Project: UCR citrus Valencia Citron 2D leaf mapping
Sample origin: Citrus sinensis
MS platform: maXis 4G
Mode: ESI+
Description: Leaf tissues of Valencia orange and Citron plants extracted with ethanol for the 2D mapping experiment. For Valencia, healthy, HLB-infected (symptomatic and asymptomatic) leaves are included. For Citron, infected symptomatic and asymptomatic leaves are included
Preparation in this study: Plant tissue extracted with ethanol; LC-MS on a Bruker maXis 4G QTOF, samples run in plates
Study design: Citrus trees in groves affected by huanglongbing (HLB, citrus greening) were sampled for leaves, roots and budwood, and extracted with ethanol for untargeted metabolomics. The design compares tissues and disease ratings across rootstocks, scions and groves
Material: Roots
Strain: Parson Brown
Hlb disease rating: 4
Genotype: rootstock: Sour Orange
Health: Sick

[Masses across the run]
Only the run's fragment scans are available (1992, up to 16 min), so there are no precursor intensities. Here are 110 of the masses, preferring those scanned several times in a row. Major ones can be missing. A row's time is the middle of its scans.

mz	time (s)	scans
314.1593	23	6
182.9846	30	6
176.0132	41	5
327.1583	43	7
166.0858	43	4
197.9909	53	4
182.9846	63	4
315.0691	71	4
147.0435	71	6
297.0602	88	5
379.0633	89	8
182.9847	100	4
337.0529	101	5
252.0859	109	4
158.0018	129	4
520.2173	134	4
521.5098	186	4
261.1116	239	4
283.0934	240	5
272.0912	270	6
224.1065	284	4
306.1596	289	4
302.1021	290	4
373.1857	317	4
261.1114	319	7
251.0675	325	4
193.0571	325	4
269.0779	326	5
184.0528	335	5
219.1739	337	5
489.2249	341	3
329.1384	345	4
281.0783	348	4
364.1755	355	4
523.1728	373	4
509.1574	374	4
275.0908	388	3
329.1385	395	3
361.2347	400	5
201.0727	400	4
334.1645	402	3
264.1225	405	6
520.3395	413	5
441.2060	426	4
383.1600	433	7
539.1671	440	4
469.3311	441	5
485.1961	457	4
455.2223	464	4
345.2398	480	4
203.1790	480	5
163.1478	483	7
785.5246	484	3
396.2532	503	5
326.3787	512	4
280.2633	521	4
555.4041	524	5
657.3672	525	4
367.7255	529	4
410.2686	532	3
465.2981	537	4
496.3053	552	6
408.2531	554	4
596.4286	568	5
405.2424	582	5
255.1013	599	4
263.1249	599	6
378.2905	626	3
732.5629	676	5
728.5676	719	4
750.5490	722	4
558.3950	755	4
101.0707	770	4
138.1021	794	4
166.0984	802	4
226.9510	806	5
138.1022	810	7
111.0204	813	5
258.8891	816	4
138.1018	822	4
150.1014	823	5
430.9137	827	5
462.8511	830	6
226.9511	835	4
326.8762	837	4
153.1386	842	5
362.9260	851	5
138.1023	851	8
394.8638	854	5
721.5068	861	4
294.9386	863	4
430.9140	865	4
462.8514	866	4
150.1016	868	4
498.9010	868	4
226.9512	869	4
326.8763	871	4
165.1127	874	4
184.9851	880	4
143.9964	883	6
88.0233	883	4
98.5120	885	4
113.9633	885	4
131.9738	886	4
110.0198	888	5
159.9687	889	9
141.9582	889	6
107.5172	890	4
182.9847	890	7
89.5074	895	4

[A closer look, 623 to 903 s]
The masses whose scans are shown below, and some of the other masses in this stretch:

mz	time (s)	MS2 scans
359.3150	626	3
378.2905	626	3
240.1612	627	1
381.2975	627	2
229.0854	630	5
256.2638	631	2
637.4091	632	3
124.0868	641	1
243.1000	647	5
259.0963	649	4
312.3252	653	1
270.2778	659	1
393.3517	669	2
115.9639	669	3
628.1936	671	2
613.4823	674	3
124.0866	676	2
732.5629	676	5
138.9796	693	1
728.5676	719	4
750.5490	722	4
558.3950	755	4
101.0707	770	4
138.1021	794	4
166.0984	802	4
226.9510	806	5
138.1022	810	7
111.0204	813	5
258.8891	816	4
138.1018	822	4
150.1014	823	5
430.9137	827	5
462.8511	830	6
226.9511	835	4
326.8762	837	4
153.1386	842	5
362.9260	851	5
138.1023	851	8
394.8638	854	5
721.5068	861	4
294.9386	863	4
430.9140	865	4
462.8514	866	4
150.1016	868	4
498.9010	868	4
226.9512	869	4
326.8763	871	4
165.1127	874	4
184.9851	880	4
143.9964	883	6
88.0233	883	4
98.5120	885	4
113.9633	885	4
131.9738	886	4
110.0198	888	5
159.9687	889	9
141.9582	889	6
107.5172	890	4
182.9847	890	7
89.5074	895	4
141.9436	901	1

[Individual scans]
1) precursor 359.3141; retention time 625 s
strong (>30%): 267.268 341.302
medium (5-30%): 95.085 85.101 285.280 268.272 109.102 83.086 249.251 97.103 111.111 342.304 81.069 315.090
Neutral losses: H2O to 341.302. Assigned ions: 341.302 C21H41O3+, 267.268 C18H35O+, 95.085 C7H11+, 85.101 C6H13+. Probably MG 18:0, C21H42O4, as [M+H]+. Estimated probability 0.74.

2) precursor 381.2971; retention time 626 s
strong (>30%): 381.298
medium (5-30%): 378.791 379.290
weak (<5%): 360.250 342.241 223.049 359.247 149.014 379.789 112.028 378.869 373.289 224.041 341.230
Elutes with scan 1, and the two masses fit one molecule, C21H42O4, as [M+H]+ there and [M+Na]+ here. The ion is then C21H42NaO4+.

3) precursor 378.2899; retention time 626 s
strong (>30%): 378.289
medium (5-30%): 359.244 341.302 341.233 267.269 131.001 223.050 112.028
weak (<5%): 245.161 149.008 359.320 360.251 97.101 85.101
By mass alone: 97.101 C7H13+, 85.101 C6H13+. No confident formula. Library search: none.

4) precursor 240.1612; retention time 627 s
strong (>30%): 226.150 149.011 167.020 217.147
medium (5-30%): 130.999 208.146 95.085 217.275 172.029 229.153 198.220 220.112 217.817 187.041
By mass alone: 95.085 C7H11+. No confident formula. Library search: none.

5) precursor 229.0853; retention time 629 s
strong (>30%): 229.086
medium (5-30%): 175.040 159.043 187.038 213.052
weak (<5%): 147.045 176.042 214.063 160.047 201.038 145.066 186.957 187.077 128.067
Neutral losses: C3H6 to 187.038. Peaks explained: 187.038 C11H7O3+, 159.043 C10H7O2+, 147.045 C9H7O2+. Composition C14H13O3+; not identified further.

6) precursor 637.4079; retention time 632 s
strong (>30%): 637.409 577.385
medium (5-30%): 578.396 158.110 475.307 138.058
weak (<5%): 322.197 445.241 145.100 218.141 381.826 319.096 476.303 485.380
Neutral losses: C2H4O2 to 577.385. Tentative composition C37H58NaO7+. Estimated probability 0.58.

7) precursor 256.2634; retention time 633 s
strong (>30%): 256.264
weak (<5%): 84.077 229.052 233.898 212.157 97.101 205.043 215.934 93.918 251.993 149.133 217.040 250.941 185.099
Tentative composition C16H34NO+. This scan alone may not settle the call.

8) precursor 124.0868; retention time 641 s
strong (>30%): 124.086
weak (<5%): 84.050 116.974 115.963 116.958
Tentative composition C6H10N3+.

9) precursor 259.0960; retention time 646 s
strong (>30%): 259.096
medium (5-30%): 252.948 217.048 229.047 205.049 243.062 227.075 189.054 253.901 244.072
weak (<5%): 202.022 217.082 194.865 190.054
Neutral losses: C3H6 to 217.048. Assigned product ions: 229.047 C13H9O4+, 217.048 C12H9O4+, 205.049 C11H9O4+, 189.054 C11H9O3+. Likely formula C15H14O4 ([M+H]+, ion C15H15O4+).

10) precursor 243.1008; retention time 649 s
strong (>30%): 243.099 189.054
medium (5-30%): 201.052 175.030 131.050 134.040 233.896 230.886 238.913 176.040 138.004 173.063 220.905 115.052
Composition C15H15O3+; not identified further. This scan alone may not settle the call.

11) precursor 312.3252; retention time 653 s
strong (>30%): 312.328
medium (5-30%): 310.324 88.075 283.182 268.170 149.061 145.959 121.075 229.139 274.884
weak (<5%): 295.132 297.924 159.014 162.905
Tentative composition C20H42NO+. This scan alone may not settle the call.

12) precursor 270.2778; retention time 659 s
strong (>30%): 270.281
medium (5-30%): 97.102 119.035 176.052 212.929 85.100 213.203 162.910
Tentative composition C17H36NO+. This scan alone may not settle the call.

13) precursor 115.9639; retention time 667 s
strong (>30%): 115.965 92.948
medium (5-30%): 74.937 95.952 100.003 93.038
Likely inorganic or metal-containing ion. This scan alone may not settle the call. Estimated probability 0.75.

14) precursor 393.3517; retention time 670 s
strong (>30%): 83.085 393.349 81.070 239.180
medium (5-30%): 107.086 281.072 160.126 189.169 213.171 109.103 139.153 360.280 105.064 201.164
By mass alone: 107.086 C8H11+, 83.085 C6H11+, 81.070 C6H9+. Tentative formulas, best first: C29H45+ 0.46. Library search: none.

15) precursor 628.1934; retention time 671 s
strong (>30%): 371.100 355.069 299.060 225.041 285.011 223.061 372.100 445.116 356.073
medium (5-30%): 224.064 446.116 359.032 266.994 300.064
Likely siloxane background ion. Estimated probability 0.95.

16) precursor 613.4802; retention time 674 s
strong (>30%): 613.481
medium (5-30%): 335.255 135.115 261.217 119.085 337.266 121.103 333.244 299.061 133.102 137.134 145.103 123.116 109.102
Fragments: 335.255 C21H35O3+, 135.115 C10H15+, 119.085 C9H11+. Likely formula C39H64O5 ([M+H]+, ion C39H65O5+).

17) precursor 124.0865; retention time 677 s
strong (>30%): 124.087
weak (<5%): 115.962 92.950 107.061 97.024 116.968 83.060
Peaks explained: 107.061 C6H7N2+, 83.060 C4H7N2+. Composition C6H10N3+; not identified further.

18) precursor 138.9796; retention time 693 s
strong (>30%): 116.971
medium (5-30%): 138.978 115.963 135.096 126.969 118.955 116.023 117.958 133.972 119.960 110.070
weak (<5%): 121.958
Likely inorganic or metal-containing ion. Estimated probability 0.80.

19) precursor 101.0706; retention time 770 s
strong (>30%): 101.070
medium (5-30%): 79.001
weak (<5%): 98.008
Tentative composition C4H9N2O+. This scan alone may not settle the call.

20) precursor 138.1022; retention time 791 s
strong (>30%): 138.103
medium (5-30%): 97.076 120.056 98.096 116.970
Assigned ions: 98.096 C6H12N+, 97.076 C5H9N2+. Composition C7H12N3+; not identified further. Estimated probability 0.99.

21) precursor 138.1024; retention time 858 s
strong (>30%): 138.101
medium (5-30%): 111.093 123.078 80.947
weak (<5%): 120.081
Likely formula C7H11N3 ([M+H]+, ion C7H12N3+). Estimated probability 0.92.
Ranked candidates for C7H11N3 [M+H]+:
- 5-N,5-N-dimethylpyridine-2,5-diamine, CN(C)c1ccc(N)nc1: 10%
- 6-propan-2-ylpyrimidin-4-amine, CC(C)c1cc(N)ncn1: 3%
- none of these: 87%

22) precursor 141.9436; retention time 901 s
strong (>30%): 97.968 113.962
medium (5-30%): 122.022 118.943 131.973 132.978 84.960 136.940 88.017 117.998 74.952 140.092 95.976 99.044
Likely inorganic or metal-containing ion. This scan alone may not settle the call. Estimated probability 0.77.

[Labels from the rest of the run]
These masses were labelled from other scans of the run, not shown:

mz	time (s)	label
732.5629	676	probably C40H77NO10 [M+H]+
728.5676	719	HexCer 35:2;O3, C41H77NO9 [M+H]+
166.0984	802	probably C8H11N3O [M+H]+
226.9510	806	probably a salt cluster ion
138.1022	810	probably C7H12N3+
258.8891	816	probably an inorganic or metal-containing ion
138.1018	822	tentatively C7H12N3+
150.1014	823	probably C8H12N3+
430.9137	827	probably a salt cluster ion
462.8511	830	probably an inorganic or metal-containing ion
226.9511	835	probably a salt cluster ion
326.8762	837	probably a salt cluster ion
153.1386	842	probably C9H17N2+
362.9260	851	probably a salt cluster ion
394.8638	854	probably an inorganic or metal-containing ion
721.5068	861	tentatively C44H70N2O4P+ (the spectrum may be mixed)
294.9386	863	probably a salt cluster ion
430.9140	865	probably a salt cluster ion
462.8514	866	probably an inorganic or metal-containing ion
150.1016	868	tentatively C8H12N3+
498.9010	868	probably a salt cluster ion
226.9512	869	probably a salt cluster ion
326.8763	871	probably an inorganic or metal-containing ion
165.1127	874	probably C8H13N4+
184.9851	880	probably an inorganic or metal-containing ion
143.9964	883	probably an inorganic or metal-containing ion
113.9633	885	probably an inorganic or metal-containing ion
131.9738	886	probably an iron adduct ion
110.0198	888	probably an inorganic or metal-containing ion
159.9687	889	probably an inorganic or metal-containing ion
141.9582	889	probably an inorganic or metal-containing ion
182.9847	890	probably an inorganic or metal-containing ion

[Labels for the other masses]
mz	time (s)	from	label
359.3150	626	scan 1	likely MG 18:0, C21H42O4 [M+H]+
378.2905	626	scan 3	unknown
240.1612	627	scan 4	unknown
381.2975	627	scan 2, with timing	probably [M+Na]+ of the molecule that gives 359.3150 (likely MG 18:0)
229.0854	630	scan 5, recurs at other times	probably C14H13O3+ (perhaps background, or a peak's tail)
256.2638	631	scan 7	tentatively C16H34NO+
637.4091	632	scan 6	tentatively C37H58NaO7+
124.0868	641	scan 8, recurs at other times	tentatively C6H10N3+ (perhaps background, or a peak's tail)
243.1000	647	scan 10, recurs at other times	probably C15H15O3+ (perhaps background, or a peak's tail)
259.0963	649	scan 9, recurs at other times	probably C15H14O4 [M+H]+ (perhaps background, or a peak's tail)
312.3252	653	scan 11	tentatively C20H42NO+
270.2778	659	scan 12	tentatively C17H36NO+
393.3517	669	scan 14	unknown
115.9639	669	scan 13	probably an inorganic or metal-containing ion
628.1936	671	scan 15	probably a siloxane background ion
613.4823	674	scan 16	probably C39H64O5 [M+H]+
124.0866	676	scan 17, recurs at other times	probably C6H10N3+ (perhaps background, or a peak's tail)
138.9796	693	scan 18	probably an inorganic or metal-containing ion
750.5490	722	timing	probably [M+Na]+ of the molecule that gives 728.5676 (HexCer 35:2;O3)
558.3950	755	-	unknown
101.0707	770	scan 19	tentatively C4H9N2O+
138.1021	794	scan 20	C7H12N3+
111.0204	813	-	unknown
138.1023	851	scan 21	probably C7H11N3 [M+H]+
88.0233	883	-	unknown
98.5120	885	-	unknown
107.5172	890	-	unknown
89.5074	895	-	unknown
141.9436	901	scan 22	probably an inorganic or metal-containing ion

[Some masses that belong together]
- At 626 s, 2 masses probably come from one molecule, likely MG 18:0 (C21H42O4): 359.3150 [M+H]+ and 381.2975 [M+Na]+.
- At 719 s, 2 masses probably come from one molecule, HexCer 35:2;O3 (C41H77NO9): 728.5676 [M+H]+ and 750.5490 [M+Na]+.